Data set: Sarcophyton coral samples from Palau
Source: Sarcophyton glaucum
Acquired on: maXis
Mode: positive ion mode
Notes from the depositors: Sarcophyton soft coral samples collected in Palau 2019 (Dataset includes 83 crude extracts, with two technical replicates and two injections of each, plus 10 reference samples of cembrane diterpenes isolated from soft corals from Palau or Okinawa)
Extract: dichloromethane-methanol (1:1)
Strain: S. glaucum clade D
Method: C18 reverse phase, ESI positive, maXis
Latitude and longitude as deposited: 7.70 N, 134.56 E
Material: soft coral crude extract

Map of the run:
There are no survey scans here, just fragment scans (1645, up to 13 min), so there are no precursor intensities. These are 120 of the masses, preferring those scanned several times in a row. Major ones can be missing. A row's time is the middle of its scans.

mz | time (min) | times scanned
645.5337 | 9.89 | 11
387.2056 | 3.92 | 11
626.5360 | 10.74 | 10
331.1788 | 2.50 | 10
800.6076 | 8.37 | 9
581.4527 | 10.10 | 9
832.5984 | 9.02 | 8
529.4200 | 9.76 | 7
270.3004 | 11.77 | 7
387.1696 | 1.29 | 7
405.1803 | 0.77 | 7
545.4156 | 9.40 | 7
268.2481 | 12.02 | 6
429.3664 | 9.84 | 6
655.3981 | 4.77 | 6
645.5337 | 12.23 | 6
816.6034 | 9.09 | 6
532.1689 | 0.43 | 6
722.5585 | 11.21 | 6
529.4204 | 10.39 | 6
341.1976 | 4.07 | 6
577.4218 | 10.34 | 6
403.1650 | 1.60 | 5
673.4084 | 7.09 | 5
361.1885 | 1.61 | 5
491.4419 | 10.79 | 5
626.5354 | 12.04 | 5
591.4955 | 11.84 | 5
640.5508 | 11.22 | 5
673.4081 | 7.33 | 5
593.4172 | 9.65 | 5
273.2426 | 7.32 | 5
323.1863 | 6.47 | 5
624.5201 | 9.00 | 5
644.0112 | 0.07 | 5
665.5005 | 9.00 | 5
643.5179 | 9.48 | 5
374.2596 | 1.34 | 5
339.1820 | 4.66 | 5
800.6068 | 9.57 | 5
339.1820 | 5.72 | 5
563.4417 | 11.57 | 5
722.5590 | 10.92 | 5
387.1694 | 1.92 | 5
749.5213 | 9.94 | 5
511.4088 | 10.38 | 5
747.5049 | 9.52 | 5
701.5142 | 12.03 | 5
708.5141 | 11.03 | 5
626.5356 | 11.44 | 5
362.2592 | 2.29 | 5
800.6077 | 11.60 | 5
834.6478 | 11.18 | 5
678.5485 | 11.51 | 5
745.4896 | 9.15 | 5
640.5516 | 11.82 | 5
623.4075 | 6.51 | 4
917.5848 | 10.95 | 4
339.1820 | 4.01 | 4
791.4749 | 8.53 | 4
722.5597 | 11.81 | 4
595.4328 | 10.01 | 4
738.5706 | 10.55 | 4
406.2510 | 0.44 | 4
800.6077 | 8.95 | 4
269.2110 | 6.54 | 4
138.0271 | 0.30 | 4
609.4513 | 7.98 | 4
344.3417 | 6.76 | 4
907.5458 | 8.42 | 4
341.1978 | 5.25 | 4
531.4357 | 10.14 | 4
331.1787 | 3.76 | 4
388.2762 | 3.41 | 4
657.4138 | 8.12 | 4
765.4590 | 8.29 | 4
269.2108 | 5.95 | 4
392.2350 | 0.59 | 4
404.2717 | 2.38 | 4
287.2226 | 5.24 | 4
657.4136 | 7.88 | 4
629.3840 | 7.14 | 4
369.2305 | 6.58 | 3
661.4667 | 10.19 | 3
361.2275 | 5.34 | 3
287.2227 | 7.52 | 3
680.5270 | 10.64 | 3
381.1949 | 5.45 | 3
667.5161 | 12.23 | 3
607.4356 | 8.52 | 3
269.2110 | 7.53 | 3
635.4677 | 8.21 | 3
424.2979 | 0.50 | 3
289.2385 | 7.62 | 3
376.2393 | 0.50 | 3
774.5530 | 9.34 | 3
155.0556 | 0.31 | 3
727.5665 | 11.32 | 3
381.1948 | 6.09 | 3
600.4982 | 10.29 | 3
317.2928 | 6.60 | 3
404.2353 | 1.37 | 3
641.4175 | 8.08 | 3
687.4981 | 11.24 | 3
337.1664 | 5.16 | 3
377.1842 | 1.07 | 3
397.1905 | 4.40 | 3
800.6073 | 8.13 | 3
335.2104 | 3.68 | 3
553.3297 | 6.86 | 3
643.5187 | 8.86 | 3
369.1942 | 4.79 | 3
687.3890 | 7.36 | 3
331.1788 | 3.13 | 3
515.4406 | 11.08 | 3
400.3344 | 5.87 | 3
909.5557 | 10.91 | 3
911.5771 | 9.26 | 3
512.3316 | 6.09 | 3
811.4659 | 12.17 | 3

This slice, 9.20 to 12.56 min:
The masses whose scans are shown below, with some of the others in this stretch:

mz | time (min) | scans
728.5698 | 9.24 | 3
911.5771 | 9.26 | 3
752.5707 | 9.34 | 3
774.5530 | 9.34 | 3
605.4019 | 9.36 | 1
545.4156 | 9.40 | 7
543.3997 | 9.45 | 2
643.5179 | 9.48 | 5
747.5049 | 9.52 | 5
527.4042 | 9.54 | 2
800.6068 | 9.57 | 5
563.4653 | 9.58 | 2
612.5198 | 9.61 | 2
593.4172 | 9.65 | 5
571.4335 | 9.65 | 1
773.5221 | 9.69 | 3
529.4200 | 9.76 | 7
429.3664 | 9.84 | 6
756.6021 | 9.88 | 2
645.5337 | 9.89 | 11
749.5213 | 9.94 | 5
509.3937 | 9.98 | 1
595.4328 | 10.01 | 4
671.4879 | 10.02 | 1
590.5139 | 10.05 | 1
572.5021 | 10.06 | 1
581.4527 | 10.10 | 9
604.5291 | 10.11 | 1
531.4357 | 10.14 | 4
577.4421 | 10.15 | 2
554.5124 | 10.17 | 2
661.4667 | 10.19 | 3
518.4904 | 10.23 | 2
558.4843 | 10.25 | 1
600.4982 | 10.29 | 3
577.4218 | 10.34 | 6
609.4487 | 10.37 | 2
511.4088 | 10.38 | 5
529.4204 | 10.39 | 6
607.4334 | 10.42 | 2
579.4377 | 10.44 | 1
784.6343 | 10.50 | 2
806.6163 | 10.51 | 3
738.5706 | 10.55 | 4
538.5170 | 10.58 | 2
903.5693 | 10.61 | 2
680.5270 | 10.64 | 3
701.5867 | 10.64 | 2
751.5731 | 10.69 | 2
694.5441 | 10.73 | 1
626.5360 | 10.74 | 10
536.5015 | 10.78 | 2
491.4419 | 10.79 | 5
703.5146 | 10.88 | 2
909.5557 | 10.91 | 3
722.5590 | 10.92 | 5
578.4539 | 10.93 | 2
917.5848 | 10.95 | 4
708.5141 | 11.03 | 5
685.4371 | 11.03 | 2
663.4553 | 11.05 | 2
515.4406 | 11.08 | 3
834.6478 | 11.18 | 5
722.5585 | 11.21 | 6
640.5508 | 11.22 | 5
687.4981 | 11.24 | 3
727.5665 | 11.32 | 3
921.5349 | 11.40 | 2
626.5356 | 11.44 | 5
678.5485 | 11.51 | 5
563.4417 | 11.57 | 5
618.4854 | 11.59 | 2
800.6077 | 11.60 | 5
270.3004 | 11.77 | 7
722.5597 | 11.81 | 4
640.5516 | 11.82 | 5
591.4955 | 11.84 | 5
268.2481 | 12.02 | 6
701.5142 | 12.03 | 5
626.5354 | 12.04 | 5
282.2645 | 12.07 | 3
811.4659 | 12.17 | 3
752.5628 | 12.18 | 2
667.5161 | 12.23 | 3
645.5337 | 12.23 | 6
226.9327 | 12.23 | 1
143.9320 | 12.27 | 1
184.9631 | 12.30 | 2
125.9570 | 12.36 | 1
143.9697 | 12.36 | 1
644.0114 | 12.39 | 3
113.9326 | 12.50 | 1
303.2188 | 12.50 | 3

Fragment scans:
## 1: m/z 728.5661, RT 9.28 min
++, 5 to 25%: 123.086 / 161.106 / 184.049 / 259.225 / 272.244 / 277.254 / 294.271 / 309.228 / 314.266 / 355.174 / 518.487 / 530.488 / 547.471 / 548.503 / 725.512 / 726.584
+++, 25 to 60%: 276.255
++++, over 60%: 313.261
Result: Ion formula probably C41H78NO9+. This scan alone may not settle the call.
Peak assignments: 548.503: C35H66NO3+ | 547.471: C35H63O4+ | 309.228: C15H33O6+

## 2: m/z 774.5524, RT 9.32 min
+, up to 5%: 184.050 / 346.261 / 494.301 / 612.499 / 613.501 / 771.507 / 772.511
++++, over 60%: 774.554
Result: Ion formula probably C43H77NNaO9+. This scan alone may not settle the call.

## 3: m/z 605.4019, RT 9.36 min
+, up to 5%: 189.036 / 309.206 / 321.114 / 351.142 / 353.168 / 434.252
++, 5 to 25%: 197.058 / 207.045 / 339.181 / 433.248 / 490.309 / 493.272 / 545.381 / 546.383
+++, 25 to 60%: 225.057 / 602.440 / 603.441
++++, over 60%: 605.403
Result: No formula scored well. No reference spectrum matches.

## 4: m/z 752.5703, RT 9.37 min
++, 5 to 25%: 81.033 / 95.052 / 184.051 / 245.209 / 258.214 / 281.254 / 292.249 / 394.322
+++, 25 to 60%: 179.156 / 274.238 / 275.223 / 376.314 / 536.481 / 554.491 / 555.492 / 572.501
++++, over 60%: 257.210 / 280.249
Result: Ion formula probably C43H78NO9+.
Peak assignments: 394.322: C28H42O+• | 376.314: C28H40+• | 292.249: C15H34NO4+ | 274.238: C15H32NO3+ | 257.210: C15H29O3+ | 81.033: C5H5O+

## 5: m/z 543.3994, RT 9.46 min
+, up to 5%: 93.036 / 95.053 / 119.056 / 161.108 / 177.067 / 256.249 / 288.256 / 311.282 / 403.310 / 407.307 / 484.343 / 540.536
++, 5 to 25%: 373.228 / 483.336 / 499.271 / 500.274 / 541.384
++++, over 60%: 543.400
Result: By mass alone: 161.108 C10H13N2+. No formula scored well. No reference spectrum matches.

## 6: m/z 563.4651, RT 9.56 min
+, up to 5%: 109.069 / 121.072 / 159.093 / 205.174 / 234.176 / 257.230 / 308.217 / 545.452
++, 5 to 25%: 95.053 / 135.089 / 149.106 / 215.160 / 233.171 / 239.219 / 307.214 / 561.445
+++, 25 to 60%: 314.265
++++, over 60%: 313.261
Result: Ranked ion formulas (unconfirmed): C30H63N2O7+, score 0.46. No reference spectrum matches.

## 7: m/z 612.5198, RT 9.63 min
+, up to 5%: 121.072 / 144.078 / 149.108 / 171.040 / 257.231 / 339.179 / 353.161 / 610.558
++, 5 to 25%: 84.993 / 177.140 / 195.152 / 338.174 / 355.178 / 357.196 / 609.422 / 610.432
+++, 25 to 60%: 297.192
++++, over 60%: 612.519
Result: By mass alone: 171.040 C6H7N2O4+, 149.108 C9H13N2+. No formula scored well. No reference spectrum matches.

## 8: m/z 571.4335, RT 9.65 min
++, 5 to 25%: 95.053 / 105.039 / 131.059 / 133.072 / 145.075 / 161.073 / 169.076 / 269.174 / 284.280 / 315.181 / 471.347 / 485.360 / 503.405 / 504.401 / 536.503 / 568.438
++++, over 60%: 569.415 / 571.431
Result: Ranked ion formulas (unconfirmed): C31H59N2O7+, score 0.08. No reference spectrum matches.

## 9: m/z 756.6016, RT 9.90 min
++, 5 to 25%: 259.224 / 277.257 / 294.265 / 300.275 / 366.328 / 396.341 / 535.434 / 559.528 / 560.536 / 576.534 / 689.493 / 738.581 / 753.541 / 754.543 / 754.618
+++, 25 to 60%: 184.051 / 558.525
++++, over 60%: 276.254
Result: Ion formula probably C43H82NO9+. This scan alone may not settle the call.
Peak assignments: 576.534: C37H70NO3+ | 559.528: C34H71O5+ | 558.525: C37H68NO2+ | 535.434: C33H59O5+ | 276.254: C15H34NO3+ | 184.051: C12H8O2+•

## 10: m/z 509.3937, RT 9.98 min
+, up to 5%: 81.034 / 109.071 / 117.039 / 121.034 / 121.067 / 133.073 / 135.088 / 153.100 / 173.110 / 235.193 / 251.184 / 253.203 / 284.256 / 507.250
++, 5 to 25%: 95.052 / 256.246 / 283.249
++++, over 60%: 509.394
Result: By mass alone: 81.034 C5H5O+. No formula scored well. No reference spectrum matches.

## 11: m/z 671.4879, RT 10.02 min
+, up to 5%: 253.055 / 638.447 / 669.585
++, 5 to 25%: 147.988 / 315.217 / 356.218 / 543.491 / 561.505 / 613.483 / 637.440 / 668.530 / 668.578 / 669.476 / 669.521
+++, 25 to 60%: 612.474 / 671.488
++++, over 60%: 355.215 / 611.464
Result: Ion formula probably C39H68NaO7+.

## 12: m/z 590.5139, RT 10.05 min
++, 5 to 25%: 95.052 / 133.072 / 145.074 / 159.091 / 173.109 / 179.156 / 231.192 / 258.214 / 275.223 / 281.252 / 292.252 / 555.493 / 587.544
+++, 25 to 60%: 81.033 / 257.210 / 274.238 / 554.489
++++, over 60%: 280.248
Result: By mass alone: 81.033 C5H5O+. No formula scored well. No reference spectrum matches.

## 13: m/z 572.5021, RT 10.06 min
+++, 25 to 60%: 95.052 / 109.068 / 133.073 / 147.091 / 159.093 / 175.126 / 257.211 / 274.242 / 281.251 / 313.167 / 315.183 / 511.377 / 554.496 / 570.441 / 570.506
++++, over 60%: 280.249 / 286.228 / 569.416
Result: No formula scored well. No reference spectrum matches.

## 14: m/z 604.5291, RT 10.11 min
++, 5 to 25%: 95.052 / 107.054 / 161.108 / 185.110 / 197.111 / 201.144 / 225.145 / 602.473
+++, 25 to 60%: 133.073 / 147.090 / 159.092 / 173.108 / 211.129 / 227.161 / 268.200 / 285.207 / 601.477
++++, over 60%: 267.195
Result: By mass alone: 173.108 C11H13N2+, 161.108 C10H13N2+. No formula scored well. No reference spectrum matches.

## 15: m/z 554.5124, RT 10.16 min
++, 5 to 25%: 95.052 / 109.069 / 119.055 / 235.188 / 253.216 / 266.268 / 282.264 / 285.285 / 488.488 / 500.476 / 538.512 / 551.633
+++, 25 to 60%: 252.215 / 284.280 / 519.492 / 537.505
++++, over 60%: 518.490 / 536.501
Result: Neutral losses: H2O to 536.501, 2 H2O to 518.490. No formula scored well. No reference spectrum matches.

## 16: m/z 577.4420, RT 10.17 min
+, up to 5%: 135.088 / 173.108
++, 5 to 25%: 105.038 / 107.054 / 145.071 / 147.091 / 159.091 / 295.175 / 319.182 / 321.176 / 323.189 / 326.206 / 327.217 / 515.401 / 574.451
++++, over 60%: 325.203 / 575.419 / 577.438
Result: No formula scored well. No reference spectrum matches.

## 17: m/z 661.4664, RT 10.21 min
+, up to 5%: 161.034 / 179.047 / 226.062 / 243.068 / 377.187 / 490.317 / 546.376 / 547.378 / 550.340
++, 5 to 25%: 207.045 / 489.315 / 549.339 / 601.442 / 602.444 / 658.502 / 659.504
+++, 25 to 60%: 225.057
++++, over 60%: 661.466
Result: Ion formula probably C37H66NaO8+.

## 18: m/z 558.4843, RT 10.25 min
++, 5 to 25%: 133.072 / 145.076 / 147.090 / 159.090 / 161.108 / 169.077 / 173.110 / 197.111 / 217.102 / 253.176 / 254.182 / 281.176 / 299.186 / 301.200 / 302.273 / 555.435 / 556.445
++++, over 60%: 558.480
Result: By mass alone: 169.077 C11H9N2+. No formula scored well. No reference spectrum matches.

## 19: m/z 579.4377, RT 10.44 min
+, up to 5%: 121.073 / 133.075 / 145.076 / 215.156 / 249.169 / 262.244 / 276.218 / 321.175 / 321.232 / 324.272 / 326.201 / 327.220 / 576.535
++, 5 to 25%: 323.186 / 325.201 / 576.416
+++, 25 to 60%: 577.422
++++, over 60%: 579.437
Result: No formula scored well. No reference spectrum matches.

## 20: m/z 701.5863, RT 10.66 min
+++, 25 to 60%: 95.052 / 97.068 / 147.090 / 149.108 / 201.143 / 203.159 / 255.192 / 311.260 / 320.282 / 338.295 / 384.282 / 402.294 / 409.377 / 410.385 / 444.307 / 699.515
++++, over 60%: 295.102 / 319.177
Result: By mass alone: 149.108 C9H13N2+. No formula scored well. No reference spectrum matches.

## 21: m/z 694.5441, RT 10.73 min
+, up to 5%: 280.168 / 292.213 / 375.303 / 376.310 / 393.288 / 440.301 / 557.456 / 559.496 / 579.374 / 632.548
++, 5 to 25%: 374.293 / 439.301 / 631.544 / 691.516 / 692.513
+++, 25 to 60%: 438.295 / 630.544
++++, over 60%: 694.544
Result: Likely inorganic or metal-containing ion. This scan alone may not settle the call.

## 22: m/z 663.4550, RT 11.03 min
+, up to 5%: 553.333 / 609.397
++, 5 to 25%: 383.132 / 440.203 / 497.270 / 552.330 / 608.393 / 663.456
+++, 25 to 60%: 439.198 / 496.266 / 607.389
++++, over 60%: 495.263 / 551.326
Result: Ion formula C42H64O4P+; adduct and structure open. This scan alone may not settle the call.

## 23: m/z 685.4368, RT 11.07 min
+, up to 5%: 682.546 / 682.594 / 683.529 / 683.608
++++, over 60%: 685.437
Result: Ion formula C42H63NaO4P+; adduct and structure open. This ion alone may not settle the call.

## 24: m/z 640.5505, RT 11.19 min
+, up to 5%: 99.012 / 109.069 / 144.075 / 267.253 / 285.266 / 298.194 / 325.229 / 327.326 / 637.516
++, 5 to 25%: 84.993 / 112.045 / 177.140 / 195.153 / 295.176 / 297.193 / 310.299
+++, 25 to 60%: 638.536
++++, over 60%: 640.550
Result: Ranked ion formulas (unconfirmed): C38H74NO6+, score 0.25. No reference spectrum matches.

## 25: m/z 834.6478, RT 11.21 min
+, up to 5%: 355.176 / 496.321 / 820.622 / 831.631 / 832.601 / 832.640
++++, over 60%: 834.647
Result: Ion formula probably C47H89NNaO9+. This ion alone may not settle the call.

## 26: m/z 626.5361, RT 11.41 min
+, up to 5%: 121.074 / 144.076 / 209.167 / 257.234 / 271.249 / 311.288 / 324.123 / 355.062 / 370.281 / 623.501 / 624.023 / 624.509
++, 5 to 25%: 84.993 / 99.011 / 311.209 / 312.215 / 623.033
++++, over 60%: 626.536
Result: By mass alone: 144.076 C5H10N3O2+. No formula scored well. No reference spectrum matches.

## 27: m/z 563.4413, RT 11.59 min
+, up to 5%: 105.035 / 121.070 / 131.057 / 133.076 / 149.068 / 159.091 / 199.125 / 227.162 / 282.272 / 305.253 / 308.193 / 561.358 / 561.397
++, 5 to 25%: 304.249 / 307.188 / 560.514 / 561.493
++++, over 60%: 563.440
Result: No formula scored well. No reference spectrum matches.

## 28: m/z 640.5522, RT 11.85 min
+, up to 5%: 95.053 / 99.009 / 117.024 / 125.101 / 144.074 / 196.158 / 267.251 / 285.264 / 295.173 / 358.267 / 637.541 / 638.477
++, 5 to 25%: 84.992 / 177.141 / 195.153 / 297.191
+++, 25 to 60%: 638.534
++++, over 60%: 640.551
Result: No formula scored well. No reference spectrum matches.

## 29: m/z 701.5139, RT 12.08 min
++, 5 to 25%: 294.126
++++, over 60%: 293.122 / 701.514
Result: Ranked ion formulas (unconfirmed): C38H73N2O7S+, score 0.29. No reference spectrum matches.

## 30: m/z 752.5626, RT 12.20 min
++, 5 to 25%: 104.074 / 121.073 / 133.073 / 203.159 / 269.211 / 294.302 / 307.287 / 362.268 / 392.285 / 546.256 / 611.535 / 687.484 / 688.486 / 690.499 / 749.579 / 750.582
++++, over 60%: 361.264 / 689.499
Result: Ion formula C43H79NO7P+; adduct and structure open. This scan alone may not settle the call.

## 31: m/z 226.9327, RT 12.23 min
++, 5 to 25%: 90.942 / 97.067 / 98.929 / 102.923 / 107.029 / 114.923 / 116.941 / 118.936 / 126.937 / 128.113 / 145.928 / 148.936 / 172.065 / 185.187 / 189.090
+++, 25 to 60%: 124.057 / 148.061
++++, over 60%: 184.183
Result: Likely inorganic or metal-containing ion. This scan alone may not settle the call.

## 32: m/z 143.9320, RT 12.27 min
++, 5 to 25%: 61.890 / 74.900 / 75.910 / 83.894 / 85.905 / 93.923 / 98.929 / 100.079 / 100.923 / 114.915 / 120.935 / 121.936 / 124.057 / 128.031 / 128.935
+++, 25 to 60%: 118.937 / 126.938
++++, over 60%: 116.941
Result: Likely inorganic or metal-containing ion.

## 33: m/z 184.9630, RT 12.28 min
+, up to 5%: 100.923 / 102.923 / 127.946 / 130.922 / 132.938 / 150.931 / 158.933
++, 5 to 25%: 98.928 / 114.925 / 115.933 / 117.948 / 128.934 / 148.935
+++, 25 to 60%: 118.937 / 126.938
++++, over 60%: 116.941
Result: Likely inorganic or metal-containing ion.

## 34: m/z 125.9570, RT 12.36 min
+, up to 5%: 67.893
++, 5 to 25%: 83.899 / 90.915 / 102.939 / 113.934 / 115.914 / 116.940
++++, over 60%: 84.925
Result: Likely inorganic or metal-containing ion.

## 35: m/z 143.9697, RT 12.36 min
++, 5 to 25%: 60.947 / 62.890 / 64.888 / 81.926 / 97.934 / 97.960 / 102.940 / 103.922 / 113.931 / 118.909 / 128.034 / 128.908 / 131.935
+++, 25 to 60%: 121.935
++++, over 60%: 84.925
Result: Likely inorganic or metal-containing ion.

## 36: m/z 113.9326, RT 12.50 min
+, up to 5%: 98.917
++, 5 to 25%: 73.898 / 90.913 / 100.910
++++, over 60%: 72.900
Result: Likely inorganic or metal-containing ion.

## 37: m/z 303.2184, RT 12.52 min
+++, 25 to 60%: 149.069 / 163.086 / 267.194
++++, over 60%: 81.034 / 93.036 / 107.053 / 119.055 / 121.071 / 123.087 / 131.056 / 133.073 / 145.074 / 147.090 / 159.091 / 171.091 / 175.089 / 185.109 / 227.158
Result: By mass alone: 171.091 C11H11N2+, 81.034 C5H5O+. No formula scored well. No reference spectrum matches.

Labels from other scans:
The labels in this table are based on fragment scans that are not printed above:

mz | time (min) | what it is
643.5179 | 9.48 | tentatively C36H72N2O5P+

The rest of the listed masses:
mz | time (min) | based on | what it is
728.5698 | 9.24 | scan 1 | tentatively C41H78NO9+
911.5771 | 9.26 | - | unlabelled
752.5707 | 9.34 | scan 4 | tentatively C43H78NO9+
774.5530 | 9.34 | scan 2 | tentatively C43H77NNaO9+
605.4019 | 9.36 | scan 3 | unlabelled
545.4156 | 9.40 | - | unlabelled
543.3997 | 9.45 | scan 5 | unlabelled
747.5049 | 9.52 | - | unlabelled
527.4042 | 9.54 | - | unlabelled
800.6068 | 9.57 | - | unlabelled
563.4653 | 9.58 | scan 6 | unlabelled
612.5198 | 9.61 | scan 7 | unlabelled
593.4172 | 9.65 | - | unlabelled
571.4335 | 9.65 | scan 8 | unlabelled
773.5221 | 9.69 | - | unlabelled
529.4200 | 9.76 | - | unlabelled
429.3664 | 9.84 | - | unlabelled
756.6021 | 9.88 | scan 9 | tentatively C43H82NO9+
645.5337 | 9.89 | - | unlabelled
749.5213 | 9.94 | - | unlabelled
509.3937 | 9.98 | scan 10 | unlabelled
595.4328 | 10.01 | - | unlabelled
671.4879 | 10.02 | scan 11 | tentatively C39H68NaO7+
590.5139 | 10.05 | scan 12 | unlabelled
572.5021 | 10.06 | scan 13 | unlabelled
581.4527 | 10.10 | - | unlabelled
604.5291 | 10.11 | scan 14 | unlabelled
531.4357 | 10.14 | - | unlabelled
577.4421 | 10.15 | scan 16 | unlabelled
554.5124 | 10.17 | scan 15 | unlabelled
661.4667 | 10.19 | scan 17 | tentatively C37H66NaO8+
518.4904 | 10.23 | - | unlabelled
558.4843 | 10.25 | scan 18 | unlabelled
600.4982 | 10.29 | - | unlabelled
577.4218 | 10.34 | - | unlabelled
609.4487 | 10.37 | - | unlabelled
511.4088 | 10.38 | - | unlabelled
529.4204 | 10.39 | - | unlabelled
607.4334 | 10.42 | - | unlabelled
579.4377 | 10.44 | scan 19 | unlabelled
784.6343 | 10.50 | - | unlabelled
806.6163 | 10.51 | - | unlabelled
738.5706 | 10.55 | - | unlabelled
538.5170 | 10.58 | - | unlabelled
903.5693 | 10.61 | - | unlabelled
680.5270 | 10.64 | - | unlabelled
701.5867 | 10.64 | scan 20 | unlabelled
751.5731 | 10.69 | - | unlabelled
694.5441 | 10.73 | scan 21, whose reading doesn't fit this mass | unlabelled
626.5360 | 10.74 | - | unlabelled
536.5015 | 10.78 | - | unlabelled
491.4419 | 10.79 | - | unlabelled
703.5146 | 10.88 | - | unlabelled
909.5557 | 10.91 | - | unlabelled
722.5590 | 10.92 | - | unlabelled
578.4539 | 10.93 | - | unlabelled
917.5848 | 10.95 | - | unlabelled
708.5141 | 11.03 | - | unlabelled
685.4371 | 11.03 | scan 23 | probably C42H63NaO4P+
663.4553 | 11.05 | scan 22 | probably C42H64O4P+
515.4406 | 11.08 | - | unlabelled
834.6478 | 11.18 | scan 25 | tentatively C47H89NNaO9+
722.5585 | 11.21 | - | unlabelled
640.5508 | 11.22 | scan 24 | unlabelled
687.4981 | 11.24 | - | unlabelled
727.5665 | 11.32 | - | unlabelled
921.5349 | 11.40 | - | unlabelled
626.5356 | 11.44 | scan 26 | unlabelled
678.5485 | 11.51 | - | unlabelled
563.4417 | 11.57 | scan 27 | unlabelled
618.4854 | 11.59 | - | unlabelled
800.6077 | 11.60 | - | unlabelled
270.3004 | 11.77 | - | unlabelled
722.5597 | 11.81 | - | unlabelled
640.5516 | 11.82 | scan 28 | unlabelled
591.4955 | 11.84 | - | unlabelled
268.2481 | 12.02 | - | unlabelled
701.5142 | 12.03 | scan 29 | unlabelled
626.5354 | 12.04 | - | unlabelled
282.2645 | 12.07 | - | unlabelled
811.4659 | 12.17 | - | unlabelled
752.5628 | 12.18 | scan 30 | probably C43H79NO7P+
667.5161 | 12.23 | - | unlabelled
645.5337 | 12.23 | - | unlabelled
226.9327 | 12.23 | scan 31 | probably an inorganic or metal-containing ion
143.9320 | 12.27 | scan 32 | probably an inorganic or metal-containing ion
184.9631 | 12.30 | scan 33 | probably an inorganic or metal-containing ion
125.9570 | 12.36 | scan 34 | probably an inorganic or metal-containing ion
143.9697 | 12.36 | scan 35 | probably an inorganic or metal-containing ion
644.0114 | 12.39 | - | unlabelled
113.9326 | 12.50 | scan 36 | probably an inorganic or metal-containing ion
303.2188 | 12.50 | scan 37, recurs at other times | unlabelled (perhaps background, or a peak's tail)